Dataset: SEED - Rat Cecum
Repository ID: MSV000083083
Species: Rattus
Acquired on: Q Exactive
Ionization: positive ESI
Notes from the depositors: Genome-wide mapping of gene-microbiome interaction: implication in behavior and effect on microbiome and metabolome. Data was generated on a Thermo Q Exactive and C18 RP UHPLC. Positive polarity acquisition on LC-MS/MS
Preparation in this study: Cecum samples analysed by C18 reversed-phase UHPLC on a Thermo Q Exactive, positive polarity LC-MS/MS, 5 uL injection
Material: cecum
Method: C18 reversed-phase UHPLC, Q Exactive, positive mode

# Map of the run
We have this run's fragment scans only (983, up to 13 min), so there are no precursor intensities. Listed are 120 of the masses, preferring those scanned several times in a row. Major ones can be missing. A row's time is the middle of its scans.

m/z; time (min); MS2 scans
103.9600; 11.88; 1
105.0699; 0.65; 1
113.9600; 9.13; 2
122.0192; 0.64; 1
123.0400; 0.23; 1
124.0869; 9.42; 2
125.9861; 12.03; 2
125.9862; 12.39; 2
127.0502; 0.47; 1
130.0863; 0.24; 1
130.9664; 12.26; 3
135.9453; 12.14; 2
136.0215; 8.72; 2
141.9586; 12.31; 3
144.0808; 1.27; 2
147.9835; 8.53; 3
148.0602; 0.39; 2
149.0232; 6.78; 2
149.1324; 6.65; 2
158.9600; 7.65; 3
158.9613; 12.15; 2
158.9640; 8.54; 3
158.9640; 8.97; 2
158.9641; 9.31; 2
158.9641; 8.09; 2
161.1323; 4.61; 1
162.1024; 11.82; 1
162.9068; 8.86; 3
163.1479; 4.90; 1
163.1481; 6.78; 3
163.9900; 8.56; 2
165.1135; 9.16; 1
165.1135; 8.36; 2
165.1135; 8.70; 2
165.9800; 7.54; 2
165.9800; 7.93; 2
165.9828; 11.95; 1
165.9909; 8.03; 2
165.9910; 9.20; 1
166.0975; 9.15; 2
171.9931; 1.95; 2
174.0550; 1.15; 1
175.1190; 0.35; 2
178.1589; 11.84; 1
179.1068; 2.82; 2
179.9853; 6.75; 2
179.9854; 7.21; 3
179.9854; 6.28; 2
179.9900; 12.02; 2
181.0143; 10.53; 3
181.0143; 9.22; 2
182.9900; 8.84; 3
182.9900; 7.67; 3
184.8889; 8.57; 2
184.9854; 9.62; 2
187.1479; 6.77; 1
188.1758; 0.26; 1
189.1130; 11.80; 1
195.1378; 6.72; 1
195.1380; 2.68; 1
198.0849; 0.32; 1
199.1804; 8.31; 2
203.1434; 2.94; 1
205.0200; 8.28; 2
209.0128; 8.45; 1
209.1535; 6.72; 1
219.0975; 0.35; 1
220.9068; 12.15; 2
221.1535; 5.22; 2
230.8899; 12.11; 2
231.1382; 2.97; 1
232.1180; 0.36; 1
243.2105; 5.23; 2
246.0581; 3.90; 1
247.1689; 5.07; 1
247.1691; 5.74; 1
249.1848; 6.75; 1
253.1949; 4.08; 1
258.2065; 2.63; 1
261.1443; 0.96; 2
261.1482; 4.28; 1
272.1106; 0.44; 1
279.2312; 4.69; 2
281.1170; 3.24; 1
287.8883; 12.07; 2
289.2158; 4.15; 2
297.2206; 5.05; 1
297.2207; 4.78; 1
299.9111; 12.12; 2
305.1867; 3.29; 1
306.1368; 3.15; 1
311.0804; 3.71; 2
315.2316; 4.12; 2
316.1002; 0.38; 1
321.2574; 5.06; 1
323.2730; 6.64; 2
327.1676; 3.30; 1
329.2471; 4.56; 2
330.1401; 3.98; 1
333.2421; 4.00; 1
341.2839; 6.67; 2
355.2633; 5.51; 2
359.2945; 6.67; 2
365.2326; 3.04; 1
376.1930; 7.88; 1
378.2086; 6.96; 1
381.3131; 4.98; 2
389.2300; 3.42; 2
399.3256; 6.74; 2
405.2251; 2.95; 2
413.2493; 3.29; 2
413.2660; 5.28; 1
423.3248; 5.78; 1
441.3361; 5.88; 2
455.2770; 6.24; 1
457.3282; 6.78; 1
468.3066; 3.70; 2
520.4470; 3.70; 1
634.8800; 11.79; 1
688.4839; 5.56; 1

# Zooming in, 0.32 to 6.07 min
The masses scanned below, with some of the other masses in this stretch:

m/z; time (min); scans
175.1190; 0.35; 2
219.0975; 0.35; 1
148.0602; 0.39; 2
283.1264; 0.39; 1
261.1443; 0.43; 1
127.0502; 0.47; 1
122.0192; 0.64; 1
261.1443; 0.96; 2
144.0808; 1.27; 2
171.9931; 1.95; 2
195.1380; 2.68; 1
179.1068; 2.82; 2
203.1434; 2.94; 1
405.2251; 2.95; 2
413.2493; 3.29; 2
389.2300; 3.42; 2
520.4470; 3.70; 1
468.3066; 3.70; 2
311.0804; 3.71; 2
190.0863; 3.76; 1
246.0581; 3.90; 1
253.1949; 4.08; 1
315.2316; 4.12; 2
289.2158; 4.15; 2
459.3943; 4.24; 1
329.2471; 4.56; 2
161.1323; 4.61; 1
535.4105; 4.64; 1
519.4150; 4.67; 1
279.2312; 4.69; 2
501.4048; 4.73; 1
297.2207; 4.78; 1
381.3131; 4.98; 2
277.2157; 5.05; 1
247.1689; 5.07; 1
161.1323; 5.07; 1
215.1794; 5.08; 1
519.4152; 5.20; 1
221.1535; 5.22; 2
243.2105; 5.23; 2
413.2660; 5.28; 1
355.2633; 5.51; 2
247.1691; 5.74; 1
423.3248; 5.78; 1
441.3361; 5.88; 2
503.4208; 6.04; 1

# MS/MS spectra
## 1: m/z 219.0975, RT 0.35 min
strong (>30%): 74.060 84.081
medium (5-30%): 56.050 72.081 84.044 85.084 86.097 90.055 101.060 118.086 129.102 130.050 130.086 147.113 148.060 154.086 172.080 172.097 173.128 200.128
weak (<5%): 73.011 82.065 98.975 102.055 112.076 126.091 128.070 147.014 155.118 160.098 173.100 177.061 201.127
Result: Ion C8H15N2O5+, likely [M+H]+ of C8H14N2O5; structure open. Likely class: Carboxylic acids and derivatives.
Assigned peaks:
- m/z 148.060 C5H10NO4+
- m/z 147.113 C6H15N2O2+
- m/z 130.086 C6H12NO2+
- m/z 130.050 C5H8NO3+
- m/z 129.102 C6H13N2O+
- m/z 128.070 C6H10NO2+
- m/z 126.091 C7H12NO+
- m/z 118.086 C5H12NO2+
- m/z 101.060 C5H9O2+
- m/z 90.055 C3H8NO2+
- m/z 86.097 C5H12N+
- m/z 84.081 C5H10N+
- m/z 84.044 C4H6NO+
- m/z 74.060 C3H8NO+
- m/z 72.081 C4H10N+
- m/z 56.050 C3H6N+

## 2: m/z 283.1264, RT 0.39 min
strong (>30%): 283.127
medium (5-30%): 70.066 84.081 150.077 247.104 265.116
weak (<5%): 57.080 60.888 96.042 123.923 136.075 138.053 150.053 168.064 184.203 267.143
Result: Ion formula C11H20N2NaO5+; adduct and structure open. This ion alone may not settle the call.
Assigned peaks:
- m/z 283.127 C11H20N2NaO5+ (precursor)
- m/z 265.116 C11H18N2NaO4+
- m/z 168.064 C6H11NNaO3+
- m/z 150.053 C6H9NNaO2+
- m/z 138.053 C5H9NNaO2+
- m/z 136.075 C8H10NO+
- m/z 96.042 C3H7NNaO+
- m/z 84.081 C5H10N+
- m/z 70.066 C4H8N+

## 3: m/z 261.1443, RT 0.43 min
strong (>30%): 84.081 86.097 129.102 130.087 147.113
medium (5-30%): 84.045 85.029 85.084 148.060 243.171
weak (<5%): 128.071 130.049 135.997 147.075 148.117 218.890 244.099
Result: Tentatively 6-amino-2-(4-carboxybutanoylamino)hexanoic acid, NCCCCC(NC(=O)CCCC(=O)O)C(=O)O (C11H20N2O5, [M+H]+). Likely class: Carboxylic acids and derivatives.
Assigned peaks:
- m/z 148.060 C5H10NO4+
- m/z 147.113 C6H15N2O2+
- m/z 130.087 C6H12NO2+
- m/z 129.102 C6H13N2O+
- m/z 128.071 C6H10NO2+
- m/z 86.097 C5H12N+
- m/z 85.029 C4H5O2+
- m/z 84.081 C5H10N+
- m/z 84.045 C4H6NO+
Candidates for C11H20N2O5 [M+H]+, with the chance of each:
- 6-amino-2-(4-carboxybutanoylamino)hexanoic acid, NCCCCC(NC(=O)CCCC(=O)O)C(=O)O 0.50
- 2-amino-6-(4-carboxybutanoylamino)hexanoic acid, NC(CCCCNC(=O)CCCC(=O)O)C(=O)O 0.04
- something else 0.46

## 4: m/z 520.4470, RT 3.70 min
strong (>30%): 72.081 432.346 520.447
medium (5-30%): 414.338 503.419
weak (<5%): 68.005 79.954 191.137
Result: Ion C31H58N3O3+, likely [M+H]+ of C31H57N3O3; structure open. Likely class: Steroids and steroid derivatives.
Assigned peaks:
- m/z 520.447 C31H58N3O3+ (precursor)
- m/z 503.419 C31H55N2O3+
- m/z 432.346 C27H46NO3+
- m/z 72.081 C4H10N+
Candidates for C31H57N3O3 [M+H]+, with the chance of each:
- CC(CCC(=O)NCCCNCCCCN)C1CCC2C3CC(O)C4CC(O)CCC4(C)C3CCC12C (in silico) 0.13
- CC(CCC(=O)NCCCCNCCCN)C1CCC2C3CCC4CC(O)CCC4(C)C3CC(O)C12C (in silico) 0.06
- CC(CCC(=O)NCCCNCCCCN)C1CCC2C3C(O)CC4CC(O)CCC4(C)C3CCC12C (in silico) 0.03
- something else 0.78

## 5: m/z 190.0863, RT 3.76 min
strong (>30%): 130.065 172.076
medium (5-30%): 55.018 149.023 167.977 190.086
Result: Ion C11H12NO2+, likely [M+H]+ of C11H11NO2; structure open. Likely class: Indoles and derivatives.
Assigned peaks:
- m/z 190.086 C11H12NO2+ (precursor)
- m/z 172.076 C11H10NO+
- m/z 130.065 C9H8N+
- m/z 55.018 C3H3O+
Candidates for C11H11NO2 [M+H]+, with the chance of each:
- Indole-3-propionic acid, O=C(O)CCc1c[nH]c2ccccc12 0.38
- something else 0.62

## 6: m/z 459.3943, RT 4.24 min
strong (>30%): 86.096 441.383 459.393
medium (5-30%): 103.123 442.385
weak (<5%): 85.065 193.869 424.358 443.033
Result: Ion formula C29H51N2O2+; adduct and structure open. Likely class: Steroids and steroid derivatives.
Assigned peaks:
- m/z 459.393 C29H51N2O2+ (precursor)
- m/z 441.383 C29H49N2O+
- m/z 424.358 C29H46NO+
- m/z 103.123 C5H15N2+
- m/z 86.096 C5H12N+
- m/z 85.065 C5H9O+

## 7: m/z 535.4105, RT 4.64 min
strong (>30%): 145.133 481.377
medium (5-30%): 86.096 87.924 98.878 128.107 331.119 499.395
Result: Ion C31H55N2O5+, likely [M+H]+ of C31H54N2O5; structure open. Likely class: Steroids and steroid derivatives.
Assigned peaks:
- m/z 481.377 C31H49N2O2+
- m/z 145.133 C7H17N2O+
- m/z 128.107 C7H14NO+
- m/z 86.096 C5H12N+
Candidates for C31H54N2O5 [M+H]+, with the chance of each:
- CC(=O)NCCCCCNC(=O)CCC(C)C1CCC2C3C(O)C(O)C4CC(O)CCC4(C)C3CCC12C (in silico) 0.20
- something else 0.80

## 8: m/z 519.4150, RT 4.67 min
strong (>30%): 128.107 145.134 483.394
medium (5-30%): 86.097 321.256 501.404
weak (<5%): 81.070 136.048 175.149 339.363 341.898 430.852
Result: Ion C31H55N2O4+, likely [M+H]+ of C31H54N2O4; structure open. Likely class: Steroids and steroid derivatives.
Assigned peaks:
- m/z 501.404 C31H53N2O3+
- m/z 483.394 C31H51N2O2+
- m/z 145.134 C7H17N2O+
- m/z 128.107 C7H14NO+
- m/z 86.097 C5H12N+
Candidates for C31H54N2O4 [M+H]+, with the chance of each:
- CC(=O)NCCCCCNC(=O)CCC(C)C1CCC2C3CCC4CC(O)CCC4(C)C3CC(O)C12C (in silico) 0.20
- CC(=O)NCCCCCNC(=O)CCC(C)C1CCC2C3CC(O)C4CC(O)CCC4(C)C3CCC12C (in silico) 0.04
- something else 0.76

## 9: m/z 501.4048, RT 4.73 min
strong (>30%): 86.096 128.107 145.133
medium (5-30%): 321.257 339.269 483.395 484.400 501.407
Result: Appears at about the same time as scan 8, and together they fit one molecule, C31H54N2O4, as [M+H]+ there and [M+H-H2O]+ here. So this ion is probably C31H53N2O3+.
Assigned peaks:
- m/z 501.407 C31H53N2O3+ (precursor)
- m/z 483.395 C31H51N2O2+
- m/z 339.269 C24H35O+
- m/z 145.133 C7H17N2O+
- m/z 128.107 C7H14NO+
- m/z 86.096 C5H12N+

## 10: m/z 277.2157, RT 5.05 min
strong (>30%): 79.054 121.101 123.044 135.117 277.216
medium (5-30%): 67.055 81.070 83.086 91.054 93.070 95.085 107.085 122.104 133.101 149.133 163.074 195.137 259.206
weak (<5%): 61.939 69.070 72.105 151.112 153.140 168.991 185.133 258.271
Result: Ion formula C18H29O2+; adduct and structure open. Likely class: Fatty Acyls.
Assigned peaks:
- m/z 277.216 C18H29O2+ (precursor)
- m/z 259.206 C18H27O+
- m/z 195.137 C12H19O2+
- m/z 163.074 C10H11O2+
- m/z 151.112 C10H15O+
- m/z 149.133 C11H17+
- m/z 135.117 C10H15+
- m/z 133.101 C10H13+
- m/z 123.044 C7H7O2+
- m/z 121.101 C9H13+
- m/z 107.085 C8H11+
- m/z 95.085 C7H11+
- m/z 93.070 C7H9+
- m/z 91.054 C7H7+
- m/z 83.086 C6H11+
- m/z 81.070 C6H9+
- m/z 79.054 C6H7+
- m/z 69.070 C5H9+
- m/z 67.055 C5H7+

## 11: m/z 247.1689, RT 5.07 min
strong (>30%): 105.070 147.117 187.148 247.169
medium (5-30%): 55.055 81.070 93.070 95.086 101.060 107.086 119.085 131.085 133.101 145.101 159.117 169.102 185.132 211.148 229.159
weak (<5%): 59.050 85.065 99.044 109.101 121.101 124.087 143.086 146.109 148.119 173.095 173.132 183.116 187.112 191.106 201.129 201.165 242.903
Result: Ion formula C16H23O2+; adduct and structure open.
Assigned peaks:
- m/z 247.169 C16H23O2+ (precursor)
- m/z 229.159 C16H21O+
- m/z 211.148 C16H19+
- m/z 191.106 C12H15O2+
- m/z 187.148 C14H19+
- m/z 187.112 C13H15O+
- m/z 185.132 C14H17+
- m/z 183.116 C14H15+
- m/z 173.132 C13H17+
- m/z 173.095 C12H13O+
- m/z 169.102 C13H13+
- m/z 159.117 C12H15+
- m/z 147.117 C11H15+
- m/z 145.101 C11H13+
- m/z 143.086 C11H11+
- m/z 133.101 C10H13+
- m/z 131.085 C10H11+
- m/z 121.101 C9H13+
- m/z 119.085 C9H11+
- m/z 109.101 C8H13+
- m/z 107.086 C8H11+
- m/z 105.070 C8H9+
- m/z 101.060 C5H9O2+
- m/z 99.044 C5H7O2+
- m/z 95.086 C7H11+
- m/z 93.070 C7H9+
- m/z 81.070 C6H9+
- m/z 59.050 C3H7O+
- m/z 55.055 C4H7+

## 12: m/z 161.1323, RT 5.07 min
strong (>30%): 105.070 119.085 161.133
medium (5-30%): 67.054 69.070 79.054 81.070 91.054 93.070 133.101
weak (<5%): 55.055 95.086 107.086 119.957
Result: Ion formula C12H17+; adduct and structure open.
Assigned peaks:
- m/z 161.133 C12H17+ (precursor)
- m/z 133.101 C10H13+
- m/z 119.085 C9H11+
- m/z 107.086 C8H11+
- m/z 105.070 C8H9+
- m/z 95.086 C7H11+
- m/z 93.070 C7H9+
- m/z 91.054 C7H7+
- m/z 81.070 C6H9+
- m/z 79.054 C6H7+
- m/z 69.070 C5H9+
- m/z 67.054 C5H7+

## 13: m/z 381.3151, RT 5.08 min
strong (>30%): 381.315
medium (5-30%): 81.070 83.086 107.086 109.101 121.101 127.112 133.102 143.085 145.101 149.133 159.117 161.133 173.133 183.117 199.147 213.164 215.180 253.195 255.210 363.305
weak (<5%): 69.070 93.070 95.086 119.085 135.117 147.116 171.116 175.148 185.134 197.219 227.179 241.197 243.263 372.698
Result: Ion formula C27H41O+; adduct and structure open. Likely class: Steroids and steroid derivatives.
Assigned peaks:
- m/z 381.315 C27H41O+ (precursor)
- m/z 363.305 C27H39+
- m/z 255.210 C19H27+
- m/z 253.195 C19H25+
- m/z 227.179 C17H23+
- m/z 213.164 C16H21+
- m/z 199.147 C15H19+
- m/z 183.117 C14H15+
- m/z 175.148 C13H19+
- m/z 173.133 C13H17+
- m/z 161.133 C12H17+
- m/z 159.117 C12H15+
- m/z 149.133 C11H17+
- m/z 147.116 C11H15+
- m/z 145.101 C11H13+
- m/z 143.085 C11H11+
- m/z 135.117 C10H15+
- m/z 133.102 C10H13+
- m/z 127.112 C8H15O+
- m/z 121.101 C9H13+
- m/z 119.085 C9H11+
- m/z 109.101 C8H13+
- m/z 107.086 C8H11+
- m/z 95.086 C7H11+
- m/z 93.070 C7H9+
- m/z 83.086 C6H11+
- m/z 81.070 C6H9+
- m/z 69.070 C5H9+
Candidates, with the chance of each:
- CC(C=CC1CC1C)C1CCC2C3=CC=C4CC(O)CCC4(C)C3CCC21C as [M+H]+ 0.04
- C=C(C)CC=CC(C)C1CCC2C3=CC=C4CC(O)CCC4(C)C3CCC21C as [M+H]+ 0.04
- CC(=CC=CC(C)C1CCC2C3=CC=C4CCCCC4(C)C3CCC21C)CO as [M+H]+ 0.03
- Secalciferol, C=C1CCC(O)CC1=CC=C1CCCC2(C)C1CCC2C(C)CCC(O)C(C)(C)O as [M+H-2H2O]+ 0.03
- something else 0.86

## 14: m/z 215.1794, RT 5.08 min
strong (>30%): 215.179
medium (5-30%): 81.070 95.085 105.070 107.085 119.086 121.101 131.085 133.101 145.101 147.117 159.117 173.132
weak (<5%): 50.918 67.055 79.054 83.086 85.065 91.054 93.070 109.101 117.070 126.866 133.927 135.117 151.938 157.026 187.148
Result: Ion formula C16H23+; adduct and structure open.
Assigned peaks:
- m/z 215.179 C16H23+ (precursor)
- m/z 187.148 C14H19+
- m/z 173.132 C13H17+
- m/z 159.117 C12H15+
- m/z 147.117 C11H15+
- m/z 145.101 C11H13+
- m/z 135.117 C10H15+
- m/z 133.101 C10H13+
- m/z 131.085 C10H11+
- m/z 121.101 C9H13+
- m/z 119.086 C9H11+
- m/z 117.070 C9H9+
- m/z 109.101 C8H13+
- m/z 107.085 C8H11+
- m/z 105.070 C8H9+
- m/z 95.085 C7H11+
- m/z 93.070 C7H9+
- m/z 91.054 C7H7+
- m/z 83.086 C6H11+
- m/z 81.070 C6H9+
- m/z 79.054 C6H7+
- m/z 67.055 C5H7+

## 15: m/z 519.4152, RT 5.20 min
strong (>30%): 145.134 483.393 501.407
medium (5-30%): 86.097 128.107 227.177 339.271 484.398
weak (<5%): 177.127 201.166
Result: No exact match. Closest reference: a known compound, CC(CCC(=O)N1CCNCC1)C1CCC2C3C(O)CC4CC(O)CCC4(C)C3CCC12C ([M+H]+ 461.3738), shifted by +58.0419 (+C3H6O). That gives C31H54N2O4 ([M+H]+). The formula is firmer than the structure.
Assigned peaks:
- m/z 501.407 C31H53N2O3+
- m/z 483.393 C31H51N2O2+
- m/z 177.127 C12H17O+
- m/z 145.134 C7H17N2O+
- m/z 128.107 C7H14NO+

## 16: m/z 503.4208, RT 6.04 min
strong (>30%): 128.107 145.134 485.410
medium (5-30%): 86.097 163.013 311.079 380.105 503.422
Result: Ion C31H55N2O3+, likely [M+H]+ of C31H54N2O3; structure open. Likely class: Steroids and steroid derivatives.
Assigned peaks:
- m/z 503.422 C31H55N2O3+ (precursor)
- m/z 485.410 C31H53N2O2+
- m/z 145.134 C7H17N2O+
- m/z 128.107 C7H14NO+
- m/z 86.097 C5H12N+
Candidates for C31H54N2O3 [M+H]+, with the chance of each:
- CC(=O)NCCCCCNC(=O)CCC(C)C1CCC2C3CCC4CC(O)CCC4(C)C3CCC12C (in silico) 0.20
- something else 0.80

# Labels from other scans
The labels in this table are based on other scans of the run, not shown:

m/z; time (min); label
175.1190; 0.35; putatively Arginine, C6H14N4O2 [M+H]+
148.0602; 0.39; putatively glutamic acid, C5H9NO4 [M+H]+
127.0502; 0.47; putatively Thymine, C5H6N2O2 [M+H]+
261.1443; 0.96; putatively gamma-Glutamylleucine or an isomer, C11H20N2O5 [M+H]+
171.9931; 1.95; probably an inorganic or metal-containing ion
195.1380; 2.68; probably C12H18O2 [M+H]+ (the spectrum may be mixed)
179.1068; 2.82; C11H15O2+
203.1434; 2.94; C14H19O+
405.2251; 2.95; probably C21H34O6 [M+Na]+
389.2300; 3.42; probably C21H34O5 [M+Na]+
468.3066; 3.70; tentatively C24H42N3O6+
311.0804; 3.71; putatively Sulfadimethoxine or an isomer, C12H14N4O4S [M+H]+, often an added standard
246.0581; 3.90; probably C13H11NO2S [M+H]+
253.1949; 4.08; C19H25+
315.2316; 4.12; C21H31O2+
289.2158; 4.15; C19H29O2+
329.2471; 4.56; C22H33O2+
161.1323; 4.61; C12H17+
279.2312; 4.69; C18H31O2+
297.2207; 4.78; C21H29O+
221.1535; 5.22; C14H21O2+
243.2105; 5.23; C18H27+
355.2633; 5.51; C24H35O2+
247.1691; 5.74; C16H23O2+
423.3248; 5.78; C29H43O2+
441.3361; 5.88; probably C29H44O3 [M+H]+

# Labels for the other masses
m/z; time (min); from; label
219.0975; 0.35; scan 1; probably C8H14N2O5 [M+H]+
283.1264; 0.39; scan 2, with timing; probably [M+Na]+ of the molecule that gives 261.1443 (C11H20N2O5)
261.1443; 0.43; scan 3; tentatively 6-amino-2-(4-carboxybutanoylamino)hexanoic acid, C11H20N2O5 [M+H]+
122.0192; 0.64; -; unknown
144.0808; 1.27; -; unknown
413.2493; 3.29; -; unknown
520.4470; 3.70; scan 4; probably C31H57N3O3 [M+H]+
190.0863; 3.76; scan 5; probably C11H11NO2 [M+H]+
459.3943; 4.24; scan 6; C29H51N2O2+
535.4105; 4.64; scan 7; probably C31H54N2O5 [M+H]+
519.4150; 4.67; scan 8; probably C31H54N2O4 [M+H]+
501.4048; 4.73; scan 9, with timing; probably [M+H-H2O]+ of the molecule that gives 519.4150 (C31H54N2O4)
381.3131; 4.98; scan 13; C27H41O+
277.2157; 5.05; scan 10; C18H29O2+
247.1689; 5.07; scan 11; C16H23O2+
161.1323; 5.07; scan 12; C12H17+
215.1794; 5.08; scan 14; C16H23+
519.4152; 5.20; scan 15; probably C31H54N2O4 [M+H]+
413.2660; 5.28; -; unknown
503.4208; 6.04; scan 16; probably C31H54N2O3 [M+H]+

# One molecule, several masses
- At 0.43 min, 2 masses probably come from one molecule, tentatively 6-amino-2-(4-carboxybutanoylamino)hexanoic acid (C11H20N2O5): 261.1443 [M+H]+ and 283.1264 [M+Na]+.
- At 4.67 min, 2 masses probably come from one molecule, C31H54N2O4: 519.4150 [M+H]+ and 501.4048 [M+H-H2O]+.